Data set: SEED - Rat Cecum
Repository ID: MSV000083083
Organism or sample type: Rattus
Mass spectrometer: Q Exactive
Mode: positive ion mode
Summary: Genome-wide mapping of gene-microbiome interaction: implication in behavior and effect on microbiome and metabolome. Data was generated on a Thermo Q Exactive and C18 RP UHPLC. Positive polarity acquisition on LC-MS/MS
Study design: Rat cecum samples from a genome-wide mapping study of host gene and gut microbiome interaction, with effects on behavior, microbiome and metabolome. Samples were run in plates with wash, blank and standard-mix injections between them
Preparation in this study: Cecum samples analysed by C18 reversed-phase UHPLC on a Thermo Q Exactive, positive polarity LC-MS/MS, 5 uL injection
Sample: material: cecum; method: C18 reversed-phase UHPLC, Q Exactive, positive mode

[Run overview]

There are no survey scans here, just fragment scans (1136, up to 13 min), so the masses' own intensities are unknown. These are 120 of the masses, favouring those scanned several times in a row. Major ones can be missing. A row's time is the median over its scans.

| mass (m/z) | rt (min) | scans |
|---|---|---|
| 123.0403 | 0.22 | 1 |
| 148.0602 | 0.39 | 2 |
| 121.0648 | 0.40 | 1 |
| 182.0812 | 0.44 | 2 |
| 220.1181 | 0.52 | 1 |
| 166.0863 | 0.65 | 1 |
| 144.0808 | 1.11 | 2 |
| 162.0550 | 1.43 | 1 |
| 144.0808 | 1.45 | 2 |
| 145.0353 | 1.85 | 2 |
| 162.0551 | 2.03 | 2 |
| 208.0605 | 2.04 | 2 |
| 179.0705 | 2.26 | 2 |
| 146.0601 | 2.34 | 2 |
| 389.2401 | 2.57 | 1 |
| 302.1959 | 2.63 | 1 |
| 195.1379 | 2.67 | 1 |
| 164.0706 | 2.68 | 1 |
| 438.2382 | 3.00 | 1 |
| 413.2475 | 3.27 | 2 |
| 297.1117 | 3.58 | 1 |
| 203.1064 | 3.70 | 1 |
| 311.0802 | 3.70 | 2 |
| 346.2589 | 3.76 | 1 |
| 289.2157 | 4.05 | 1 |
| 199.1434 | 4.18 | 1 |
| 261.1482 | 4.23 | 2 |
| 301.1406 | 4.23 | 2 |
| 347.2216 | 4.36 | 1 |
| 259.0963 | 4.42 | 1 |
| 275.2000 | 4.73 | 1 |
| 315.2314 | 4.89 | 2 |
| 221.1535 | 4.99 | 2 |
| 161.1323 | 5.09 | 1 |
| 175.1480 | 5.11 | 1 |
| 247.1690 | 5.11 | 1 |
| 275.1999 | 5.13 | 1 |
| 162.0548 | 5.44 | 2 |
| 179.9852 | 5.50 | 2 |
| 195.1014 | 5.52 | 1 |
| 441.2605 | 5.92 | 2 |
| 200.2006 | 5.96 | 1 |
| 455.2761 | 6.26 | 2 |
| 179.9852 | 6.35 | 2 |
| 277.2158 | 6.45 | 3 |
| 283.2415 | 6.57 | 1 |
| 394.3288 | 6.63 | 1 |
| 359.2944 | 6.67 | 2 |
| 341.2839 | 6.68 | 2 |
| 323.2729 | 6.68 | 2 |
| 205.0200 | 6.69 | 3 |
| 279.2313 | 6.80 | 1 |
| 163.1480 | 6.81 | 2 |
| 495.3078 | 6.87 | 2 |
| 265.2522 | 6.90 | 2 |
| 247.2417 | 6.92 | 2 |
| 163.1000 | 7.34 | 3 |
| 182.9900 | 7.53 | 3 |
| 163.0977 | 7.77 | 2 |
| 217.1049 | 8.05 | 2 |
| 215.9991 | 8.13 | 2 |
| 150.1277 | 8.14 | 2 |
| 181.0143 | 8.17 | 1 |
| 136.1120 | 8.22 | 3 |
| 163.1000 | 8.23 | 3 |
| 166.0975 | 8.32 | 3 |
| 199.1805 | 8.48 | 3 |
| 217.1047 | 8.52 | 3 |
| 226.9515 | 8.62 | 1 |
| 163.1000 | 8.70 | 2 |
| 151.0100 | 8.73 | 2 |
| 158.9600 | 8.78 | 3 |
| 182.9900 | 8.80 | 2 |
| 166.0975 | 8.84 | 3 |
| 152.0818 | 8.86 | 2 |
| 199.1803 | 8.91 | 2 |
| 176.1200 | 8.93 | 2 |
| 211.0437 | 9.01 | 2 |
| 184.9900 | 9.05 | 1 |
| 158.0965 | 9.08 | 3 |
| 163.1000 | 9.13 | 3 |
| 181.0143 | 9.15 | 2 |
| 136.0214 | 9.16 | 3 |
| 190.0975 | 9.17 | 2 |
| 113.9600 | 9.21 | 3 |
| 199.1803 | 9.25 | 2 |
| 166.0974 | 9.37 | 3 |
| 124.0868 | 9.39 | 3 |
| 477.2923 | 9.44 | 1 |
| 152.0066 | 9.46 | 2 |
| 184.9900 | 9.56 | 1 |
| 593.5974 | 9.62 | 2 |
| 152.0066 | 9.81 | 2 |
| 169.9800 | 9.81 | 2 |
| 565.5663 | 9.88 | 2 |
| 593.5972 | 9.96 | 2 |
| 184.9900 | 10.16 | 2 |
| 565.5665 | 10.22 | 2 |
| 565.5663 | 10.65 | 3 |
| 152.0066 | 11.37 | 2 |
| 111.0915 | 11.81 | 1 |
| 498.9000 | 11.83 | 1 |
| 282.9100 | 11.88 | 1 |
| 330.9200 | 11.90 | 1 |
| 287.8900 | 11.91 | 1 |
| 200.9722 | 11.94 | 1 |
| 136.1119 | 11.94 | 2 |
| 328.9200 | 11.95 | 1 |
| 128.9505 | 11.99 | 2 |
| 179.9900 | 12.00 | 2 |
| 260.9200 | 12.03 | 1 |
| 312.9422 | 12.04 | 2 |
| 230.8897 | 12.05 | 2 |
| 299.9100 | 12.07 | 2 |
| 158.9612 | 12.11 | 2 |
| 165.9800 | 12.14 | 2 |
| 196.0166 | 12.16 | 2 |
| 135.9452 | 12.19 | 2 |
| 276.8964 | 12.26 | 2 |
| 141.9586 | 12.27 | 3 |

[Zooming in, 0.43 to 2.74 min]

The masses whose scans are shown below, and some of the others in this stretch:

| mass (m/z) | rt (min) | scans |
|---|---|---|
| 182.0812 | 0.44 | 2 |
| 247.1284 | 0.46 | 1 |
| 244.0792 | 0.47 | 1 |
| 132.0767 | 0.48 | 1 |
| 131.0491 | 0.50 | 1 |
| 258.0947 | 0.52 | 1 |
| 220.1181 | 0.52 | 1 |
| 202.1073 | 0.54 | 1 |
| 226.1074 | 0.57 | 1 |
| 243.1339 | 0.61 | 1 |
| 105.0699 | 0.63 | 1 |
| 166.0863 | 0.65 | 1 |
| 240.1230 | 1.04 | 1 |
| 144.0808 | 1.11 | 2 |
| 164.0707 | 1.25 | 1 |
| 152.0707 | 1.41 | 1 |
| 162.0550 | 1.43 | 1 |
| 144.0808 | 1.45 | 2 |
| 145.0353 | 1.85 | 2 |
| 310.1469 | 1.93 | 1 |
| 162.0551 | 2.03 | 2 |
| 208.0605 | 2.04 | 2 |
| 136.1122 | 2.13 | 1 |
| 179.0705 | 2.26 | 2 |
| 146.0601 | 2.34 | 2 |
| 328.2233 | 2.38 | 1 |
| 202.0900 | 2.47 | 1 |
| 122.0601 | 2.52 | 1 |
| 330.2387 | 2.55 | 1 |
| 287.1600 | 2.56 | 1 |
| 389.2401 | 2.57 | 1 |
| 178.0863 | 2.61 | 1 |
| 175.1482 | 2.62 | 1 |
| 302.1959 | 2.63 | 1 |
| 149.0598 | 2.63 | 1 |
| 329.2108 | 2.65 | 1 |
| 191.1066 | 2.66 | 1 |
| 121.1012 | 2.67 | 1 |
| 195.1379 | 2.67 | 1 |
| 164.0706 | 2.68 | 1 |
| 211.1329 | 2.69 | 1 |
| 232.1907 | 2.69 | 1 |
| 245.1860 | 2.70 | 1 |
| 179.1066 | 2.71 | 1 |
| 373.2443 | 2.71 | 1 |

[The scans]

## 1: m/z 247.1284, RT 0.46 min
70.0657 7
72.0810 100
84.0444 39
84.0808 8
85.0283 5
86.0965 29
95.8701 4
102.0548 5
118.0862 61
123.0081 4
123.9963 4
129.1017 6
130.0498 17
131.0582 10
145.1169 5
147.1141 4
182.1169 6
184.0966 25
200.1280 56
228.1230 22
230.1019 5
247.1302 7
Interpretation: Ion C10H19N2O5+, likely [M+H]+ of C10H18N2O5; structure open. Class: Carboxylic acids and derivatives.
Candidates for C10H18N2O5 [M+H]+, with the chance of each: gamma-glutamylvaline, CC(C)C(NC(=O)CCC(N)C(=O)O)C(=O)O: 0.44; 2-amino-5-[[(1S)-1-carboxybutyl]amino]-5-oxopentanoic acid, CCCC(NC(=O)CCC(N)C(=O)O)C(=O)O: 0.09; H-glu-val-oh, CC(C)C(NC(=O)C(N)CCC(=O)O)C(=O)O: 0.03; other: 0.44
Peak formulas, by exact mass: 70.0657 C4H8N+; 72.0810 C4H10N+; 84.0444 C4H6NO+; 84.0808 C5H10N+; 85.0283 C4H5O2+; 86.0965 C5H12N+; 102.0548 C4H8NO2+; 118.0862 C5H12NO2+; 129.1017 C6H13N2O+; 130.0498 C5H8NO3+; 184.0966 C9H14NO3+ (loss of CH5NO2); 230.1019 C10H16NO5+ (loss of NH3); 247.1302 precursor

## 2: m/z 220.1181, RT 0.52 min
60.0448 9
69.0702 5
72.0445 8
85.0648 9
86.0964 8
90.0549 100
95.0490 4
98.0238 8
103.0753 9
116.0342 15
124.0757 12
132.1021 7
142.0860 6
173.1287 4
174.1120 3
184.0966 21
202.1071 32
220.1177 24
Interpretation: Level 2: pantothenic acid | C9H17NO5 | [M+H]+ | CC(C)(CO)C(O)C(=O)NCCC(=O)O No standard was run, so an isomer is possible. Belongs to Organic oxygen compounds / Organooxygen compounds.
Peak formulas, by exact mass: 69.0702 C5H9+; 72.0445 C3H6NO+; 85.0648 C5H9O+; 86.0964 C5H12N+; 90.0549 C3H8NO2+; 95.0490 C6H7O+; 98.0238 C4H4NO2+; 103.0753 C5H11O2+; 116.0342 C4H6NO3+; 124.0757 C7H10NO+; 142.0860 C7H12NO2+ (loss of C2H6O3); 174.1120 C8H16NO3+ (loss of CH2O2); 184.0966 C9H14NO3+ (loss of 2 H2O); 202.1071 C9H16NO4+ (loss of H2O); 220.1177 precursor

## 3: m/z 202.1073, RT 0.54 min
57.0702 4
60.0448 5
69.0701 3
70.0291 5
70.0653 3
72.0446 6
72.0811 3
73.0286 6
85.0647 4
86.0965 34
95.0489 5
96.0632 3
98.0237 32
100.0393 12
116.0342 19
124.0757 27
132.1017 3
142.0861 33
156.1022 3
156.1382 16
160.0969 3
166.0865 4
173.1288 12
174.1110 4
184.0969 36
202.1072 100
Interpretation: Elutes with scan 2, and together they fit one molecule, C9H17NO5, as [M+H]+ there and [M+H-H2O]+ here. The ion is then C9H16NO4+.
Peak formulas, by exact mass: 57.0702 C4H9+; 60.0448 C2H6NO+; 69.0701 C5H9+; 70.0291 C3H4NO+; 70.0653 C4H8N+; 72.0446 C3H6NO+; 72.0811 C4H10N+; 73.0286 C3H5O2+; 85.0647 C5H9O+; 86.0965 C5H12N+; 95.0489 C6H7O+; 98.0237 C4H4NO2+; 100.0393 C4H6NO2+; 116.0342 C4H6NO3+ (loss of C5H10O); 124.0757 C7H10NO+ (loss of C2H6O3); 132.1017 C6H14NO2+ (loss of C3H2O2); 142.0861 C7H12NO2+ (loss of C2H4O2); 156.1022 C8H14NO2+ (loss of CH2O2); 160.0969 C7H14NO3+ (loss of C2H2O); 166.0865 C9H12NO2+ (loss of 2 H2O); 184.0969 C9H14NO3+ (loss of H2O); 202.1072 precursor

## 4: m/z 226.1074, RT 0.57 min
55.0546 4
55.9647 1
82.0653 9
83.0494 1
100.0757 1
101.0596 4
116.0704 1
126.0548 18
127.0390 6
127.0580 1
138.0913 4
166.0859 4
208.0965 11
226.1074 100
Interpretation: Composition C11H16NO4+; not identified further.
Peak formulas, by exact mass: 55.0546 C4H7+; 82.0653 C5H8N+; 83.0494 C5H7O+; 100.0757 C5H10NO+; 101.0596 C5H9O2+; 116.0704 C5H10NO2+; 126.0548 C6H8NO2+; 127.0390 C6H7O3+ (loss of C5H9NO); 138.0913 C8H12NO+ (loss of C3H4O3); 166.0859 C9H12NO2+ (loss of C2H4O2); 208.0965 C11H14NO3+ (loss of H2O); 226.1074 precursor

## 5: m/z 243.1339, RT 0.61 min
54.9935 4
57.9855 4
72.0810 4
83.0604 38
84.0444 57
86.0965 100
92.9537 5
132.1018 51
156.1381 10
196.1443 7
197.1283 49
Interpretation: Composition C11H19N2O4+; not identified further.
Peak formulas, by exact mass: 72.0810 C4H10N+; 83.0604 C4H7N2+; 84.0444 C4H6NO+; 86.0965 C5H12N+; 132.1018 C6H14NO2+; 156.1381 C9H18NO+ (loss of C2HNO3); 197.1283 C10H17N2O2+ (loss of CH2O2)

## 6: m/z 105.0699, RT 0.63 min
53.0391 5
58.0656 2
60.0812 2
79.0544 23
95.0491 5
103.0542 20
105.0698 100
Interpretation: Composition C8H9+; not identified further.
Peak formulas, by exact mass: 53.0391 C4H5+ (loss of C4H4); 79.0544 C6H7+ (loss of C2H2); 105.0698 precursor

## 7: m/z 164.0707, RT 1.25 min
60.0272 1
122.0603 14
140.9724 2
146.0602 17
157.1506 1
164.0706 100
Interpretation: Ion C9H10NO2+, likely [M+H]+ of C9H9NO2; structure open.
Candidates for C9H9NO2 [M+H]+, with the chance of each: 5-amino-3,4-dihydrochromen-2-one, Nc1cccc2c1CCC(=O)O2: 0.33; 7-Hydroxy-3,4-dihydrocarbostyril, O=C1CCc2ccc(O)cc2N1: 0.09; 1H-quinoline-2,2-diol, OC1(O)C=Cc2ccccc2N1: 0.09; other: 0.49
Peak formulas, by exact mass: 122.0603 C7H8NO+ (loss of C2H2O); 146.0602 C9H8NO+ (loss of H2O); 164.0706 precursor

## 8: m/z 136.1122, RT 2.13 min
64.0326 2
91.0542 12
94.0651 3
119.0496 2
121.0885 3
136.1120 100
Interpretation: Composition C9H14N+; not identified further.
Peak formulas, by exact mass: 91.0542 C7H7+ (loss of C2H7N); 94.0651 C6H8N+ (loss of C3H6); 121.0885 C8H11N+•; 136.1120 precursor

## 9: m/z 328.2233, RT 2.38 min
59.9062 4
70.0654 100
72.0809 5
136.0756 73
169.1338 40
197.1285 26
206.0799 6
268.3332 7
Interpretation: Ion C16H30N3O4+, likely [M+H]+ of C16H29N3O4; structure open.
Candidates for C16H29N3O4 [M+H]+, with the chance of each: Pro-Val-Ile, CCC(C)C(NC(=O)C(NC(=O)C1CCCN1)C(C)C)C(=O)O: 0.08; Diprotin B, CC(C)CC(NC(=O)C1CCCN1C(=O)C(N)C(C)C)C(=O)O: 0.05; other: 0.87
Peak formulas, by exact mass: 70.0654 C4H8N+; 72.0809 C4H10N+; 136.0756 C8H10NO+; 169.1338 C9H17N2O+; 197.1285 C10H17N2O2+

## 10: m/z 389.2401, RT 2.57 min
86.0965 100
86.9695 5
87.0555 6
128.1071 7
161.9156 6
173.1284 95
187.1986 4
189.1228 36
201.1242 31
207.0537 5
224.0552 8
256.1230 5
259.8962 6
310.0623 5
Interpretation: Ion C17H33N4O6+, likely [M+H]+ of C17H32N4O6; structure open. Class: Polypeptides.
Candidates for C17H32N4O6 [M+H]+, with the chance of each: CC(C)CC(NC(=O)C(N)CO)C(=O)NC(CC(C)C)C(=O)NCC(=O)O (in silico): 0.12; CCC(C)C(NC(=O)C(N)CO)C(=O)NC(CC(C)C)C(=O)NCC(=O)O (in silico): 0.03; other: 0.85
Peak formulas, by exact mass: 86.0965 C5H12N+; 87.0555 C3H7N2O+; 128.1071 C7H14NO+; 173.1284 C8H17N2O2+; 189.1228 C8H17N2O3+; 201.1242 C9H17N2O3+

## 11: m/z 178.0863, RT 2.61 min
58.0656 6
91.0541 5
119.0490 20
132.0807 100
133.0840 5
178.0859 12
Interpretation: Ion C10H12NO2+, likely [M+H]+ of C10H11NO2; structure open.
Candidates for C10H11NO2 [M+H]+, with the chance of each: 1,2,3,4-Tetrahydroisoquinoline-3-carboxylic acid, O=C(O)C1Cc2ccccc2CN1: 0.12; O=C(O)C1NCCc2ccccc21: 0.03; other: 0.85
Peak formulas, by exact mass: 58.0656 C3H8N+; 91.0541 C7H7+ (loss of C3H5NO2); 119.0490 C8H7O+ (loss of C2H5NO); 132.0807 C9H10N+ (loss of CH2O2); 178.0859 precursor

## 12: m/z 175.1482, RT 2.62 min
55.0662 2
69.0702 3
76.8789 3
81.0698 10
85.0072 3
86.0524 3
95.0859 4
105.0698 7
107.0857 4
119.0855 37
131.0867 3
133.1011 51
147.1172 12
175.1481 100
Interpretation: Composition C13H19+; not identified further.
Candidates for C13H20O [M+H-H2O]+, with the chance of each: 2,5,5-trimethyl-1,3,6,7-tetrahydronaphthalen-2-ol, CC1(O)CC=C2C(=CCCC2(C)C)C1: 0.12; CC1=CC2=CC(O)CC(C)(C)C2CC1 (in silico): 0.03; other: 0.85
Peak formulas, by exact mass: 69.0702 C5H9+; 81.0698 C6H9+ (loss of C7H10); 95.0859 C7H11+ (loss of C6H8); 105.0698 C8H9+ (loss of C5H10); 107.0857 C8H11+ (loss of C5H8); 119.0855 C9H11+ (loss of C4H8); 133.1011 C10H13+ (loss of C3H6); 147.1172 C11H15+ (loss of C2H4); 175.1481 precursor

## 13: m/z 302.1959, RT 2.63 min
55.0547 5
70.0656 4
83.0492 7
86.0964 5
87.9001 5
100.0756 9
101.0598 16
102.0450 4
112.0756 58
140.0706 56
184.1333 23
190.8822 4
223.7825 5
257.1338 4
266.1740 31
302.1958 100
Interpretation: Ion C15H28NO5+, likely [M+H]+ of C15H27NO5; structure open.
Peak formulas, by exact mass: 55.0547 C4H7+; 70.0656 C4H8N+; 83.0492 C5H7O+; 86.0964 C5H12N+; 100.0756 C5H10NO+; 101.0598 C5H9O2+; 112.0756 C6H10NO+; 140.0706 C7H10NO2+; 184.1333 C10H18NO2+; 266.1740 C15H24NO3+ (loss of 2 H2O); 302.1958 precursor

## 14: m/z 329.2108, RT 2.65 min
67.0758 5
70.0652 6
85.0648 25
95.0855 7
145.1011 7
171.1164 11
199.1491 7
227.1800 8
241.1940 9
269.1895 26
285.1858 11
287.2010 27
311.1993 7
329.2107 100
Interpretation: Formula only (level 4): ion C21H29O3+; adduct uncertain.
Peak formulas, by exact mass: 85.0648 C5H9O+; 95.0855 C7H11+; 145.1011 C11H13+; 171.1164 C13H15+; 227.1800 C17H23+; 241.1940 C18H25+ (loss of C3H4O3); 269.1895 C19H25O+ (loss of C2H4O2); 285.1858 C19H25O2+ (loss of C2H4O); 287.2010 C19H27O2+ (loss of C2H2O); 311.1993 C21H27O2+ (loss of H2O); 329.2107 precursor

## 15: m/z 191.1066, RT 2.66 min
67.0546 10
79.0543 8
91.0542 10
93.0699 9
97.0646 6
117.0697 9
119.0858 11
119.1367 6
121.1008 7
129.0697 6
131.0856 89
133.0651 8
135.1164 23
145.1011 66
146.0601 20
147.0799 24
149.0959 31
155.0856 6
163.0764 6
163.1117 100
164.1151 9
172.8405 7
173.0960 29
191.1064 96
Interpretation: Composition C12H15O2+; not identified further. May be an in-source fragment.
Peak formulas, by exact mass: 67.0546 C5H7+; 79.0543 C6H7+; 91.0542 C7H7+; 93.0699 C7H9+ (loss of C5H6O2); 97.0646 C6H9O+ (loss of C6H6O); 117.0697 C9H9+ (loss of C3H6O2); 119.0858 C9H11+ (loss of C3H4O2); 121.1008 C9H13+ (loss of C3H2O2); 129.0697 C10H9+ (loss of C2H6O2); 131.0856 C10H11+ (loss of C2H4O2); 133.0651 C9H9O+ (loss of C3H6O); 135.1164 C10H15+ (loss of C2O2); 145.1011 C11H13+ (loss of CH2O2); 147.0799 C10H11O+ (loss of C2H4O); 149.0959 C10H13O+ (loss of C2H2O); 155.0856 C12H11+ (loss of 2 H2O); 163.1117 C11H15O+ (loss of CO); 173.0960 C12H13O+ (loss of H2O); 191.1064 precursor

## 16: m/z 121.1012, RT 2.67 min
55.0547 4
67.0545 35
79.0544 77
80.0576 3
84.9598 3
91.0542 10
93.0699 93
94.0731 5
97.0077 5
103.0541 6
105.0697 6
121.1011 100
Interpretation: Composition C9H13+; not identified further.
Peak formulas, by exact mass: 55.0547 C4H7+ (loss of C5H6); 67.0545 C5H7+ (loss of C4H6); 79.0544 C6H7+ (loss of C3H6); 91.0542 C7H7+ (loss of C2H6); 93.0699 C7H9+ (loss of C2H4); 105.0697 C8H9+ (loss of CH4); 121.1011 precursor

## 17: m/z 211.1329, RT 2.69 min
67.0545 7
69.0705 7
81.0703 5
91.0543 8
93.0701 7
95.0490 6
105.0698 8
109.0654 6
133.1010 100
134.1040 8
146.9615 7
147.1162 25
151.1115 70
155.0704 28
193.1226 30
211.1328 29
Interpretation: Level 2: Jasmonic acid | C12H18O3 | [M+H]+ | CCC=CCC1C(=O)CCC1CC(=O)O Stereochemistry is not determined.
Peak formulas, by exact mass: 69.0705 C5H9+; 81.0703 C6H9+; 91.0543 C7H7+; 93.0701 C7H9+; 105.0698 C8H9+; 109.0654 C7H9O+; 133.1010 C10H13+ (loss of C2H6O3); 147.1162 C11H15+ (loss of CH2O2 + H2O); 151.1115 C10H15O+ (loss of C2H4O2); 155.0704 C8H11O3+ (loss of C4H8); 193.1226 C12H17O2+ (loss of H2O); 211.1328 precursor

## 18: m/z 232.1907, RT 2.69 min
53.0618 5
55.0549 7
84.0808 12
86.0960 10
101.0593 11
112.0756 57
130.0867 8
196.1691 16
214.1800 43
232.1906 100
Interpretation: Ion C12H26NO3+, likely [M+H]+ of C12H25NO3; structure open.
Peak formulas, by exact mass: 55.0549 C4H7+; 84.0808 C5H10N+; 86.0960 C5H12N+; 101.0593 C5H9O2+; 112.0756 C6H10NO+; 130.0867 C6H12NO2+; 196.1691 C12H22NO+ (loss of 2 H2O); 214.1800 C12H24NO2+ (loss of H2O); 232.1906 precursor

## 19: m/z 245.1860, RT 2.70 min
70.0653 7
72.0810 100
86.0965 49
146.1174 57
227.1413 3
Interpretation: Ion C12H25N2O3+, likely [M+H]+ of C12H24N2O3; structure open. Class: Carboxylic acids and derivatives.
Peak formulas, by exact mass: 70.0653 C4H8N+; 72.0810 C4H10N+; 86.0965 C5H12N+; 146.1174 C7H16NO2+ (loss of C5H9NO)

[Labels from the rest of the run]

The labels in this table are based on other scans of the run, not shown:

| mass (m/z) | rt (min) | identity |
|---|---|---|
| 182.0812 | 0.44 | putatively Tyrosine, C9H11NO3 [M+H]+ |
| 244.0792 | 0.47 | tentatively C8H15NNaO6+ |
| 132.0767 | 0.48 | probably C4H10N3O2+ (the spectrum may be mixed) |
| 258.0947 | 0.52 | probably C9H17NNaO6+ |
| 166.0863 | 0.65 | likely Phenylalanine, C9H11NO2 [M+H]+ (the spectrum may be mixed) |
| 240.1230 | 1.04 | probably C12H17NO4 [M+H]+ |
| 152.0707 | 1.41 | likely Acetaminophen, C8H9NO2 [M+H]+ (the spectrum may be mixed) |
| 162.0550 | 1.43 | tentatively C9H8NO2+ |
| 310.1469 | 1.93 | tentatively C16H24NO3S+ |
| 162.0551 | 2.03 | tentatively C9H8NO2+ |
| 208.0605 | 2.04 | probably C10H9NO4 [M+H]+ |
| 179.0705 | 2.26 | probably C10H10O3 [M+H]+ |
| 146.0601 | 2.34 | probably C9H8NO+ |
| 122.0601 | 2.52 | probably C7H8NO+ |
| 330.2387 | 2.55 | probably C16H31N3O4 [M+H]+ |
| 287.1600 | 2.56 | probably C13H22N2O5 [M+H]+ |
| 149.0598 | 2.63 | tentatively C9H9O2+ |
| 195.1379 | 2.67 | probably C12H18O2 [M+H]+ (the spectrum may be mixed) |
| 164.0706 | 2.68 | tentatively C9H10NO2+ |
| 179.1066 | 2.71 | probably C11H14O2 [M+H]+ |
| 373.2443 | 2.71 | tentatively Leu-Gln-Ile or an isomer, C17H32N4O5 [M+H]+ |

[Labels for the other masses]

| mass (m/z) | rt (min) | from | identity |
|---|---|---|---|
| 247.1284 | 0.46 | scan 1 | probably C10H18N2O5 [M+H]+ |
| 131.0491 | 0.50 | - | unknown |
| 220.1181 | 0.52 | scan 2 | putatively pantothenic acid, C9H17NO5 [M+H]+ |
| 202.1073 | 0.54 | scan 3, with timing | probably [M+H-H2O]+ of the molecule that gives 220.1181 (putatively pantothenic acid) |
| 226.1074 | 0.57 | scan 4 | C11H16NO4+ |
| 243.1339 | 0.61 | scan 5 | C11H19N2O4+ |
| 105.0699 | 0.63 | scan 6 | C8H9+ |
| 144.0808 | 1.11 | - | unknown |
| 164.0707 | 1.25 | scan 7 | probably C9H9NO2 [M+H]+ |
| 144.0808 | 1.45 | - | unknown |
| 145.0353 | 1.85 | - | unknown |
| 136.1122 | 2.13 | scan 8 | C9H14N+ |
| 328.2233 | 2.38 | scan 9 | probably C16H29N3O4 [M+H]+ |
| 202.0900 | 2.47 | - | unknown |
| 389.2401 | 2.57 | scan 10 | probably C17H32N4O6 [M+H]+ |
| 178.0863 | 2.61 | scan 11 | probably C10H11NO2 [M+H]+ |
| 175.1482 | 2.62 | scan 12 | C13H19+ |
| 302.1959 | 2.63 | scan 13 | probably C15H27NO5 [M+H]+ |
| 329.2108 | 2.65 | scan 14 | C21H29O3+ |
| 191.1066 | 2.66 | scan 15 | C12H15O2+ |
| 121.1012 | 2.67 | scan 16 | C9H13+ |
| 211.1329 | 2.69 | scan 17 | putatively Jasmonic acid, C12H18O3 [M+H]+ |
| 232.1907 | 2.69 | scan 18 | probably C12H25NO3 [M+H]+ |
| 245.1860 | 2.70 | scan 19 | probably C12H24N2O3 [M+H]+ |

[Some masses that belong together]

- At 0.52 min, 2 masses probably come from one molecule, putatively pantothenic acid (C9H17NO5): 220.1181 [M+H]+ and 202.1073 [M+H-H2O]+.